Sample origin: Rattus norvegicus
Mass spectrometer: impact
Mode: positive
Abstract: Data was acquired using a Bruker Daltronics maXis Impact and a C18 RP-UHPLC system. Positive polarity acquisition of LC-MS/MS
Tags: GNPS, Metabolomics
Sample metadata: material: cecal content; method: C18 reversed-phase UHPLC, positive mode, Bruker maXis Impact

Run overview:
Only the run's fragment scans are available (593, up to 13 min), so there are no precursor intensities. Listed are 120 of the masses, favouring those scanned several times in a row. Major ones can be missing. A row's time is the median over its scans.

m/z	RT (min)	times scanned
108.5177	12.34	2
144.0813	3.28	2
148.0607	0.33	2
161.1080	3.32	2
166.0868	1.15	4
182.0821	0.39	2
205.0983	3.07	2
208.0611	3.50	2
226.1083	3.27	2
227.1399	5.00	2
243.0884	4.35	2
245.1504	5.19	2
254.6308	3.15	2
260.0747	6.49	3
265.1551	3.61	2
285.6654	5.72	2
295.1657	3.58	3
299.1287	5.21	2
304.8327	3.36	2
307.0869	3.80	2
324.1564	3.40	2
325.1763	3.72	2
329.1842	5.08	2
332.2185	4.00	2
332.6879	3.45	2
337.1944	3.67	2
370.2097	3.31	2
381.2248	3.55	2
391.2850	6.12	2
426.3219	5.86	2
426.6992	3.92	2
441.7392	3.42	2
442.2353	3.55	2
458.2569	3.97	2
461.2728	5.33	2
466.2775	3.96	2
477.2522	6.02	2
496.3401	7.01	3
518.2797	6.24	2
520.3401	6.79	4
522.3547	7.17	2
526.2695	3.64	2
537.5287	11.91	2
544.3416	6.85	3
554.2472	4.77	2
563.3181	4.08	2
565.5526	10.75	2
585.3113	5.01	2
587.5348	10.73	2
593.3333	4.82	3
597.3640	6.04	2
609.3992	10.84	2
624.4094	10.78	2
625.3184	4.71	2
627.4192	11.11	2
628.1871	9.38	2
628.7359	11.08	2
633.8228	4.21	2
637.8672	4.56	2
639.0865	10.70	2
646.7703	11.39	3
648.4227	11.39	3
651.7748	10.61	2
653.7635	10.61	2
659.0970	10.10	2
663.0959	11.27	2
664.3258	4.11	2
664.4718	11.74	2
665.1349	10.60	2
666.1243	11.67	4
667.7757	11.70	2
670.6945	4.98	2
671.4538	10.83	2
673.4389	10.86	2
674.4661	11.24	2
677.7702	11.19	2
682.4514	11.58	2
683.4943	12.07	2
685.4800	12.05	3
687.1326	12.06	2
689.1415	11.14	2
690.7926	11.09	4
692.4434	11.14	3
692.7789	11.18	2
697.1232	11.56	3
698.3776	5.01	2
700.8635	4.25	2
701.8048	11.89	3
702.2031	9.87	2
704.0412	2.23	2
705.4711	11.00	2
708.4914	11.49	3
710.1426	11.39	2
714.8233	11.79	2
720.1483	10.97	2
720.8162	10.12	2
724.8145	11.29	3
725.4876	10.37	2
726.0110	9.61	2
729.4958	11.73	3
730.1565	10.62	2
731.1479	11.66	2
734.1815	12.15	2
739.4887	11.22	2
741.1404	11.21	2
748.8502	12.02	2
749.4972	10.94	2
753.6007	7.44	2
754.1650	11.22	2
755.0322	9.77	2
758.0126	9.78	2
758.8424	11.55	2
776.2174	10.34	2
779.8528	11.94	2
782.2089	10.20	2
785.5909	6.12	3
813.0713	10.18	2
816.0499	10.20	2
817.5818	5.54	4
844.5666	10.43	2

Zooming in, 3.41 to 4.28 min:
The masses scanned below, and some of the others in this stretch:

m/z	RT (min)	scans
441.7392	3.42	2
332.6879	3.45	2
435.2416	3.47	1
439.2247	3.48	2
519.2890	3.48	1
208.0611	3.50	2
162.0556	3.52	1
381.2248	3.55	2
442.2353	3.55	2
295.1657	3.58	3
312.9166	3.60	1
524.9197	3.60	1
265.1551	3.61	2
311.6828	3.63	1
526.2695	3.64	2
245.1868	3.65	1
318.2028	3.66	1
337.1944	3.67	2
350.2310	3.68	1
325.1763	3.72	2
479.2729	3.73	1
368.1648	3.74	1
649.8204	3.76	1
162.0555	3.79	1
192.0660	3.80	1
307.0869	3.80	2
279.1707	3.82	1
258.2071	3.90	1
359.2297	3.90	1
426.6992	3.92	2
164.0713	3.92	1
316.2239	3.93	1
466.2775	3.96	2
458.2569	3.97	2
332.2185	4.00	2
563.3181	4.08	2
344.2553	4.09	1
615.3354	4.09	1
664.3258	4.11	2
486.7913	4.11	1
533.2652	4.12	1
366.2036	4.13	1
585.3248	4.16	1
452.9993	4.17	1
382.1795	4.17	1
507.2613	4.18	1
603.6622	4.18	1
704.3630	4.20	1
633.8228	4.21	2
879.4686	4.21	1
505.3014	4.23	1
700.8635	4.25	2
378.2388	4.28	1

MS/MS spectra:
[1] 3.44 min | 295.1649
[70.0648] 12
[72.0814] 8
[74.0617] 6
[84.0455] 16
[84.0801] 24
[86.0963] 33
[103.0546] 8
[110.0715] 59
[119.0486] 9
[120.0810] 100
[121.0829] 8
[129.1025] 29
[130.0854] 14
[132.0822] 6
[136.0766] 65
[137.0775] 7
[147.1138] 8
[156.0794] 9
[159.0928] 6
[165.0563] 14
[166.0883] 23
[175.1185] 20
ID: Likely H-Leu-Tyr-OH, CC(C)CC(N)C(=O)NC(Cc1ccc(O)cc1)C(=O)O or a close isomer (C15H22N2O4, [M+H]+). Confidence 0.78.
Annotated peaks:
m/z 70.0648 C4H8N+
m/z 72.0814 C4H10N+
m/z 74.0617 C3H8NO+
m/z 84.0455 C4H6NO+
m/z 84.0801 C5H10N+
m/z 86.0963 C5H12N+
m/z 103.0546 C8H7+
m/z 119.0486 C8H7O+
m/z 120.0810 C8H10N+
m/z 129.1025 C6H13N2O+
m/z 130.0854 C6H12NO2+
m/z 132.0822 C9H10N+
m/z 136.0766 C8H10NO+
m/z 147.1138 C6H15N2O2+
m/z 159.0928 C10H11N2+
m/z 165.0563 C9H9O3+
Possible structures for C15H22N2O4 [M+H]+ (probability):
12% H-Leu-Tyr-OH, CC(C)CC(N)C(=O)NC(Cc1ccc(O)cc1)C(=O)O
5% 2-(6-aminohexanoylamino)-3-(4-hydroxyphenyl)propanoic acid, NCCCCCC(=O)NC(Cc1ccc(O)cc1)C(=O)O
83% none of these

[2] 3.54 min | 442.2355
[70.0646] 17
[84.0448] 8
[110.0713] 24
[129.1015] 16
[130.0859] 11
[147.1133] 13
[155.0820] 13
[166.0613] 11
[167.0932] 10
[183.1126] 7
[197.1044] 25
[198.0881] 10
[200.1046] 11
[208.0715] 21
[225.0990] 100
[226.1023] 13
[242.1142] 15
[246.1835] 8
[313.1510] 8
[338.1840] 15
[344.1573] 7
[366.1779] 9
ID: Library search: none. No formula scored well. Fragments with one fitting formula: 84.0448 C4H6NO+, 70.0646 C4H8N+.

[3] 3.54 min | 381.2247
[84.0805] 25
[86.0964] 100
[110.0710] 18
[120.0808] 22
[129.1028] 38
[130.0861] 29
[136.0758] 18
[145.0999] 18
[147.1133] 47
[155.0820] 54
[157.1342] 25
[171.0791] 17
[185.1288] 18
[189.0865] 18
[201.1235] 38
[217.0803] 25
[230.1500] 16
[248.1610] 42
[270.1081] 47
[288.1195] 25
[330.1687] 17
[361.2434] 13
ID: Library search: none. No formula scored well. Fragments with one fitting formula: 86.0964 C5H12N+, 84.0805 C5H10N+.

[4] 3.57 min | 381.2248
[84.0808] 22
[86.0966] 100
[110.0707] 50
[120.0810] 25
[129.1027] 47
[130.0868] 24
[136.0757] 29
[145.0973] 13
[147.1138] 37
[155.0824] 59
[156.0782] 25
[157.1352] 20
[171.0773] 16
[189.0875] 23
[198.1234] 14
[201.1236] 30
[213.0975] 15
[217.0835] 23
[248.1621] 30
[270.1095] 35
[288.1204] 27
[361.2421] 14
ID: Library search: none. No formula scored well. Fragments with one fitting formula: 157.1352 C8H17N2O+, 120.0810 C8H10N+, 86.0966 C5H12N+, 84.0808 C5H10N+.

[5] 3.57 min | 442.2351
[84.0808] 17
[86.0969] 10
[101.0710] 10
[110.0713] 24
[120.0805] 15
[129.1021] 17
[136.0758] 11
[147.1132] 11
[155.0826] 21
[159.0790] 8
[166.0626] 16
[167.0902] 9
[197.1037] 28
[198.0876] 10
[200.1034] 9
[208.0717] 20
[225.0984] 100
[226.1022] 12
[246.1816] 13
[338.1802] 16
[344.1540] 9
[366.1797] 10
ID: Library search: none. No formula scored well. Fragments with one fitting formula: 101.0710 C4H9N2O+, 86.0969 C5H12N+, 84.0808 C5H10N+.

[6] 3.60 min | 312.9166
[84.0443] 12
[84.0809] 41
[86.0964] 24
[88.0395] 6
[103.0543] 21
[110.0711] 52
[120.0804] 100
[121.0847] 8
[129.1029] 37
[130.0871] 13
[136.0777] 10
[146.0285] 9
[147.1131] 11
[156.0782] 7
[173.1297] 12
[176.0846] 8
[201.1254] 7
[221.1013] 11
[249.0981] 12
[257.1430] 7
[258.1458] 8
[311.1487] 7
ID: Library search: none. No formula scored well. Fragments with one fitting formula: 88.0395 C3H6NO2+, 86.0964 C5H12N+, 84.0809 C5H10N+.

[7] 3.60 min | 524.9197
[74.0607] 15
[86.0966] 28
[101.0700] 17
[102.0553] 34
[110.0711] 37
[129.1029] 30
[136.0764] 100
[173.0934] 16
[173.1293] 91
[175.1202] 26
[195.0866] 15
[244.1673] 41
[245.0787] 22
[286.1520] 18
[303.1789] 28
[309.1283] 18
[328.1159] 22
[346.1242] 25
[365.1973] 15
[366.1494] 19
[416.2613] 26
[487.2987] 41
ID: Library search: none. No formula scored well. Fragments with one fitting formula: 102.0553 C4H8NO2+, 101.0700 C4H9N2O+, 86.0966 C5H12N+, 74.0607 C3H8NO+.

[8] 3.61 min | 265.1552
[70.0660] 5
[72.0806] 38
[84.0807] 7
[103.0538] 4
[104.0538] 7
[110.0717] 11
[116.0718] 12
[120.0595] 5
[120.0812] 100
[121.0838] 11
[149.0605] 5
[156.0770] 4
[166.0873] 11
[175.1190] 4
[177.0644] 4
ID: C14H21N2O3+; most likely C14H20N2O3 as [M+H]+. No structure assigned. Confidence 0.97.
Annotated peaks:
m/z 70.0660 C4H8N+
m/z 72.0806 C4H10N+
m/z 84.0807 C5H10N+
m/z 116.0718 C5H10NO2+
m/z 120.0812 C8H10N+
m/z 149.0605 C9H9O2+
m/z 166.0873 C9H12NO2+
Possible structures for C14H20N2O3 [M+H]+ (probability):
10% Valylphenylalanine, CC(C)C(N)C(=O)NC(Cc1ccccc1)C(=O)O
90% none of these

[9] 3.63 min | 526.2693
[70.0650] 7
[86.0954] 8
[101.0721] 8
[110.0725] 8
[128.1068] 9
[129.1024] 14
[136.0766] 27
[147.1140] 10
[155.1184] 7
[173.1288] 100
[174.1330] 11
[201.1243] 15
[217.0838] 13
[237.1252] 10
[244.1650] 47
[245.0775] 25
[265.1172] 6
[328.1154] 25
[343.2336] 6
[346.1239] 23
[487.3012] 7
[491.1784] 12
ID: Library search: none. No formula scored well. Fragments with one fitting formula: 101.0721 C4H9N2O+, 86.0954 C5H12N+, 70.0650 C4H8N+.

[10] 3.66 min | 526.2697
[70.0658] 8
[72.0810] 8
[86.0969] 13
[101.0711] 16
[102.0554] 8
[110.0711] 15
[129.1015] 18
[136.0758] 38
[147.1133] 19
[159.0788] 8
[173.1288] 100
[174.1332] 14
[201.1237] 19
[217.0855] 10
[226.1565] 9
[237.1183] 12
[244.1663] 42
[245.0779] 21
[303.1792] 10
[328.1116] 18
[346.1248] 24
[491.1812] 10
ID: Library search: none. No formula scored well. Fragments with one fitting formula: 102.0554 C4H8NO2+, 101.0711 C4H9N2O+, 86.0969 C5H12N+, 72.0810 C4H10N+, 70.0658 C4H8N+.

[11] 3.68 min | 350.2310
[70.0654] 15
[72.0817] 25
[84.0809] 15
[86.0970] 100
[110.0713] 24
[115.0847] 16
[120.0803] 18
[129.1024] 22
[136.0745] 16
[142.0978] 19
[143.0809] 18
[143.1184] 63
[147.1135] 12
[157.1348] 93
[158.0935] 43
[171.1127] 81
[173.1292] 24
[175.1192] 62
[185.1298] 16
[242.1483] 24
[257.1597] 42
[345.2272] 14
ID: Best ion formula, uncertain: C15H32N3O6+. Another ion of the same compound would help confirm this. Confidence 0.50.
Annotated peaks:
m/z 70.0654 C4H8N+
m/z 72.0817 C4H10N+
m/z 84.0809 C5H10N+
m/z 86.0970 C5H12N+
m/z 110.0713 C5H8N3+
m/z 120.0803 C8H10N+
m/z 129.1024 C6H13N2O+
m/z 136.0745 C8H10NO+
m/z 142.0978 C6H12N3O+
m/z 143.0809 C6H11N2O2+
m/z 143.1184 C7H15N2O+
m/z 147.1135 C6H15N2O2+
m/z 157.1348 C8H17N2O+
m/z 158.0935 C6H12N3O2+
m/z 171.1127 C8H15N2O2+
m/z 173.1292 C8H17N2O2+
m/z 185.1298 C9H17N2O2+

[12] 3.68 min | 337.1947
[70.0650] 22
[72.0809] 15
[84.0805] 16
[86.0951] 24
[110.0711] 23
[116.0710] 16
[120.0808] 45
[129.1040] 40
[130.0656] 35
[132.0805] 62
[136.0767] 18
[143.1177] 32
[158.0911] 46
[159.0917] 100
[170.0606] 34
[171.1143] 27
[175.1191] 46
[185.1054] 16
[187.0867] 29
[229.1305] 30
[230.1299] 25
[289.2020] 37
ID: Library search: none. No formula scored well. Fragments with one fitting formula: 130.0656 C9H8N+, 129.1040 C6H13N2O+, 116.0710 C5H10NO2+, 86.0951 C5H12N+, 84.0805 C5H10N+, 72.0809 C4H10N+, 70.0650 C4H8N+.

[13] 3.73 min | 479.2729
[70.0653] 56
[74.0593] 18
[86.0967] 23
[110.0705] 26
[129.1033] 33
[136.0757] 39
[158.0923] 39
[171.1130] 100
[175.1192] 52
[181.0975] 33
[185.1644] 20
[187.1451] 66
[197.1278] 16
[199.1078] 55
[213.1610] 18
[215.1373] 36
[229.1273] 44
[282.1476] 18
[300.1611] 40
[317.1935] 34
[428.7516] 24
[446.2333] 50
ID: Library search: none. No formula scored well. Fragments with one fitting formula: 86.0967 C5H12N+, 74.0593 C3H8NO+, 70.0653 C4H8N+.

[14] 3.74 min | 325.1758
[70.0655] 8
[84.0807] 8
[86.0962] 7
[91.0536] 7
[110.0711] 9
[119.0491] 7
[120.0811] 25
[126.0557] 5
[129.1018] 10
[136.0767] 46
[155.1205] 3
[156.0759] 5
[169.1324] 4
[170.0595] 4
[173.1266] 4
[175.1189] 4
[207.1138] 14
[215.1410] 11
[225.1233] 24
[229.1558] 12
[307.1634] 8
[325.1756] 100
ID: Best ion formula, uncertain: C16H25N2O5+. A better scan would help confirm this. Confidence 0.50.
Annotated peaks:
m/z 70.0655 C4H8N+
m/z 84.0807 C5H10N+
m/z 86.0962 C5H12N+
m/z 91.0536 C7H7+
m/z 119.0491 C8H7O+
m/z 120.0811 C8H10N+
m/z 126.0557 C6H8NO2+
m/z 129.1018 C6H13N2O+
m/z 136.0767 C8H10NO+
m/z 169.1324 C9H17N2O+
m/z 170.0595 C11H8NO+
m/z 207.1138 C11H15N2O2+
m/z 215.1410 C10H19N2O3+
m/z 225.1233 C11H17N2O3+
m/z 229.1558 C11H21N2O3+
m/z 307.1634 C16H23N2O4+
m/z 325.1756 precursor

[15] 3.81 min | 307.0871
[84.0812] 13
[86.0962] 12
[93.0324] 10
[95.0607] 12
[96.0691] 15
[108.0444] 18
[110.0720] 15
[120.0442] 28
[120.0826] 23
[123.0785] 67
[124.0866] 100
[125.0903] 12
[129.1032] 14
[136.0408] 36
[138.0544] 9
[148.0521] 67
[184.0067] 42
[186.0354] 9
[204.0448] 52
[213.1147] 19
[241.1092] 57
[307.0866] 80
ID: [M+H]+ of C13H14N4O3S, probably Cc1cc(C)nc(NS(=O)(=O)c2ccc(NC=O)cc2)n1. Confidence 0.71.
Annotated peaks:
m/z 84.0812 C5H10N+
m/z 95.0607 C5H7N2+
m/z 108.0444 C6H6NO+
m/z 110.0720 C5H8N3+
m/z 120.0442 C7H6NO+ (*c1ccc(NC=O)cc1)
m/z 124.0866 C6H10N3+ (*Nc1nc(C)cc(C)n1)
m/z 136.0408 C7H6NO2+
m/z 138.0544 C7H8NO2+
m/z 184.0067 C7H6NO3S+ (*S(=O)(=O)c1ccc(NC=O)cc1)
m/z 204.0448 C6H10N3O3S+
m/z 213.1147 C12H13N4+
m/z 241.1092 C13H13N4O+
m/z 307.0866 precursor
Possible structures for C13H14N4O3S [M+H]+ (probability):
71% Cc1cc(C)nc(NS(=O)(=O)c2ccc(NC=O)cc2)n1
29% none of these

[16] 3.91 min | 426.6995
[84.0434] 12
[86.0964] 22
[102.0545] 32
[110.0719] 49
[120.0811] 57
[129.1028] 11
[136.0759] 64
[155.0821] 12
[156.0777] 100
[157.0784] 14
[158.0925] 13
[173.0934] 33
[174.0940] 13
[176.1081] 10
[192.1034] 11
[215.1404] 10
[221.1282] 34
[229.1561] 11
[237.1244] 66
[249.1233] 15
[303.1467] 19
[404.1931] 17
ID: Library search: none. No formula scored well. Fragments with one fitting formula: 120.0811 C8H10N+, 102.0545 C4H8NO2+, 86.0964 C5H12N+.

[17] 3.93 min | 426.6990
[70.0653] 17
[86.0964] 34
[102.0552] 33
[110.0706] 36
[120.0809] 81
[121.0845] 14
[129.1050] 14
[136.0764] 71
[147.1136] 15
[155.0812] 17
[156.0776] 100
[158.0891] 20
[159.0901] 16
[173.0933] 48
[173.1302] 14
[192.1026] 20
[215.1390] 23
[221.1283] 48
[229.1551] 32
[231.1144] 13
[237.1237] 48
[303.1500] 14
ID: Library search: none. No formula scored well. Fragments with one fitting formula: 102.0552 C4H8NO2+, 86.0964 C5H12N+, 70.0653 C4H8N+.

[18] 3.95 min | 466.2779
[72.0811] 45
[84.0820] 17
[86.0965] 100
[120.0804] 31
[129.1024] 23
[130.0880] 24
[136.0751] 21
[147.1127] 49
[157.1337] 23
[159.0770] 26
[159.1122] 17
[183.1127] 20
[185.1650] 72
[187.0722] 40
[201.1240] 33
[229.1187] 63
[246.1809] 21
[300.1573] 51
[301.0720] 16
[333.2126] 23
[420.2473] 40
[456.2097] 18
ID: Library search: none. No formula scored well. Fragments with one fitting formula: 130.0880 C6H12NO2+, 86.0965 C5H12N+, 84.0820 C5H10N+, 72.0811 C4H10N+.

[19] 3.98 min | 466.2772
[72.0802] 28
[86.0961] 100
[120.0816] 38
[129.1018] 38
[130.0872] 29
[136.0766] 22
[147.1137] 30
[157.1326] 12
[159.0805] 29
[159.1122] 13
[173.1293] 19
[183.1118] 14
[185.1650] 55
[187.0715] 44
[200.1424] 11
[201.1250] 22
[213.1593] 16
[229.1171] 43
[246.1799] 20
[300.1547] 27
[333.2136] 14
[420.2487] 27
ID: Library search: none. No formula scored well. Fragments with one fitting formula: 120.0816 C8H10N+, 86.0961 C5H12N+, 72.0802 C4H10N+.

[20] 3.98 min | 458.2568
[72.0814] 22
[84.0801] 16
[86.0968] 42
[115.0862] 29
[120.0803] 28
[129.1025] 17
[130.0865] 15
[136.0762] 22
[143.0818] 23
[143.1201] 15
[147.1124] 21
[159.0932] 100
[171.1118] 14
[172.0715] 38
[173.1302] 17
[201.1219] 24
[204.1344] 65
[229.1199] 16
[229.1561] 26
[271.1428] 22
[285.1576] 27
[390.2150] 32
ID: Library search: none. No formula scored well. Fragments with one fitting formula: 115.0862 C5H11N2O+, 86.0968 C5H12N+, 84.0801 C5H10N+, 72.0814 C4H10N+.

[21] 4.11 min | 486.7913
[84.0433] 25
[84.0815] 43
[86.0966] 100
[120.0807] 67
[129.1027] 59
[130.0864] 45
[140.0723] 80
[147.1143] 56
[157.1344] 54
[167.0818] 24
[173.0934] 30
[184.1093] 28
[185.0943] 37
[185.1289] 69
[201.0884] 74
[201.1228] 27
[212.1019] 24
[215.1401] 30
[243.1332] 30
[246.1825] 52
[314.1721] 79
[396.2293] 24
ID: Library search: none. No formula scored well. Fragments with one fitting formula: 140.0723 C7H10NO2+, 86.0966 C5H12N+, 84.0815 C5H10N+.

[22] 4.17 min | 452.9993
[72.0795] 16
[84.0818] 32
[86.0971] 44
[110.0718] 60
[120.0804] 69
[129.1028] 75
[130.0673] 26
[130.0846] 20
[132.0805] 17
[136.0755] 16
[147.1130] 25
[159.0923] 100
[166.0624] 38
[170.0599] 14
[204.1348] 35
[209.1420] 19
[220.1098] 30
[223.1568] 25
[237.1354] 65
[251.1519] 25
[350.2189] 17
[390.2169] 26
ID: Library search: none. No formula scored well. Fragments with one fitting formula: 86.0971 C5H12N+, 84.0818 C5H10N+, 72.0795 C4H10N+.

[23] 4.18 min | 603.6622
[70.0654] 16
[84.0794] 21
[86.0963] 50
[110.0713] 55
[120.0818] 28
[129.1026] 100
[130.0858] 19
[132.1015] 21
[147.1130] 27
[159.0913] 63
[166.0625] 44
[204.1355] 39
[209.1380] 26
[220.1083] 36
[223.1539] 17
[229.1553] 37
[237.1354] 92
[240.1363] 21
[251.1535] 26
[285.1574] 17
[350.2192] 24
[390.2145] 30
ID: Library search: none. No formula scored well. Fragments with one fitting formula: 120.0818 C8H10N+, 86.0963 C5H12N+, 84.0794 C5H10N+, 70.0654 C4H8N+.

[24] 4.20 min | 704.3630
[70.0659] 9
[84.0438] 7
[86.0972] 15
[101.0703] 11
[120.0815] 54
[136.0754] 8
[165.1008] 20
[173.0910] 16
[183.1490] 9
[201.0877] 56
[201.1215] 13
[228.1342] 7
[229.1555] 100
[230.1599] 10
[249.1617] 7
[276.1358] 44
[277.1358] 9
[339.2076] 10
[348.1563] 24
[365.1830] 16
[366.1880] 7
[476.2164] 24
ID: C33H50N7O10+; most likely C33H49N7O10 as [M+H]+. No structure assigned. Confidence 0.94.
Annotated peaks:
m/z 70.0659 C4H8N+
m/z 84.0438 C4H6NO+
m/z 86.0972 C5H12N+
m/z 101.0703 C4H9N2O+
m/z 120.0815 C8H10N+
m/z 136.0754 C8H10NO+
m/z 183.1490 C10H19N2O+
m/z 228.1342 C10H18N3O3+
m/z 229.1555 C11H21N2O3+
m/z 249.1617 C14H21N2O2+
m/z 276.1358 C14H18N3O3+
m/z 277.1358 C18H17N2O+
m/z 339.2076 C21H27N2O2+
m/z 476.2164 C22H30N5O7+

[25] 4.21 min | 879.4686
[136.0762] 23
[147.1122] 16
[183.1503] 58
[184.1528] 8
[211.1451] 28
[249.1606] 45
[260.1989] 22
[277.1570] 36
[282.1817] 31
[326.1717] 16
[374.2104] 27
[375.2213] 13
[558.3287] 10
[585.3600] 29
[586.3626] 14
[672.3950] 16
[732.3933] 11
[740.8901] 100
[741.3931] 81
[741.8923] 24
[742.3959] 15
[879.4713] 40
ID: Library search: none. No formula scored well. Fragments with one fitting formula: 147.1122 C6H15N2O2+.

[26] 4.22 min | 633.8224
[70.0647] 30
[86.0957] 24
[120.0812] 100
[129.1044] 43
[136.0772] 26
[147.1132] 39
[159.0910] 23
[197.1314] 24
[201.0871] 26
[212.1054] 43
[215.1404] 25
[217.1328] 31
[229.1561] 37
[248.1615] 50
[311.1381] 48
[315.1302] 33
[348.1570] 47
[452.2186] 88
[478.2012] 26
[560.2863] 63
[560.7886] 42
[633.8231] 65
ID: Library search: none. No formula scored well. Fragments with one fitting formula: 120.0812 C8H10N+, 86.0957 C5H12N+, 70.0647 C4H8N+.

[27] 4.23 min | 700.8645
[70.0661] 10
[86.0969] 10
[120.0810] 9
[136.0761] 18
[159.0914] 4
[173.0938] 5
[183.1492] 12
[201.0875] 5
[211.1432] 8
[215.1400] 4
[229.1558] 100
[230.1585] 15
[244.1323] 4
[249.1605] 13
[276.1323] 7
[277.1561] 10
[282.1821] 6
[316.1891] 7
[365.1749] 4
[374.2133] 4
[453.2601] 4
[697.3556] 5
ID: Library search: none. No formula scored well. Fragments with one fitting formula: 120.0810 C8H10N+, 86.0969 C5H12N+, 70.0661 C4H8N+.

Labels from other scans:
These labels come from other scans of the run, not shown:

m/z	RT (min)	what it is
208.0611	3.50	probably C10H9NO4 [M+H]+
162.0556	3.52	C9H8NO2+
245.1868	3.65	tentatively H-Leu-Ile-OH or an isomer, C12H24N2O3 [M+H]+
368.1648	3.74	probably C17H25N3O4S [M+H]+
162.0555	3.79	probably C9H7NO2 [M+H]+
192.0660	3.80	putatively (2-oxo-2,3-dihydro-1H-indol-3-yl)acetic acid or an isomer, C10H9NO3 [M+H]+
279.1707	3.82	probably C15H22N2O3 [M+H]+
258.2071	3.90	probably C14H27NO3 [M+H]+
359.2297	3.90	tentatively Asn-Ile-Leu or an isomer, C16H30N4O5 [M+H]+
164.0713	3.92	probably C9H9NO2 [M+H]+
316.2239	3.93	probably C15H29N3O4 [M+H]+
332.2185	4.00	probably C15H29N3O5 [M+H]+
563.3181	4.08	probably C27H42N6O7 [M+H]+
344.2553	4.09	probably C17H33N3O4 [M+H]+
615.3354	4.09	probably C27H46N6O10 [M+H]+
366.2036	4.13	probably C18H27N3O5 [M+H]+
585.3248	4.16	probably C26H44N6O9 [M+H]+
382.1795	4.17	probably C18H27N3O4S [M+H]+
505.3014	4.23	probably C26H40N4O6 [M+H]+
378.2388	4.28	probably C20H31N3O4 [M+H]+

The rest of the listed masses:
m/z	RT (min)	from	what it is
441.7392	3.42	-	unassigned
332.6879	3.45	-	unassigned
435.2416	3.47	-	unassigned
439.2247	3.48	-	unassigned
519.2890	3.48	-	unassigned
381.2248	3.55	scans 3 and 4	unassigned
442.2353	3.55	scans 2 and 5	unassigned
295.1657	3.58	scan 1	likely H-Leu-Tyr-OH or an isomer, C15H22N2O4 [M+H]+
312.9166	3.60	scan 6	unassigned
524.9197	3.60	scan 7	unassigned
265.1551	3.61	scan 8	probably C14H20N2O3 [M+H]+
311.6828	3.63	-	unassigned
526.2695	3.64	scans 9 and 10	unassigned
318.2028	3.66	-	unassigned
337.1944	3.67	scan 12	unassigned
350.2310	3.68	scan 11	tentatively C15H32N3O6+
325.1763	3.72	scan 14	tentatively C16H25N2O5+
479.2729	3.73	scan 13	unassigned
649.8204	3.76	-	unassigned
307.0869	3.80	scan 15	likely Cc1cc(C)nc(NS(=O)(=O)c2ccc(NC=O)cc2)n1, C13H14N4O3S [M+H]+
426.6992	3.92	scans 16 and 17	unassigned
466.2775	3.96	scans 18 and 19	unassigned
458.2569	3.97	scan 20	unassigned
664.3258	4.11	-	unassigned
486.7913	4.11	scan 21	unassigned
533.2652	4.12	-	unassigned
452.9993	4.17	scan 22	unassigned
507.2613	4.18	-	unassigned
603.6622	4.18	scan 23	unassigned
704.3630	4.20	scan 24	probably C33H49N7O10 [M+H]+
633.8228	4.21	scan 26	unassigned
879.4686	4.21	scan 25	unassigned
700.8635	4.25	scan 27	unassigned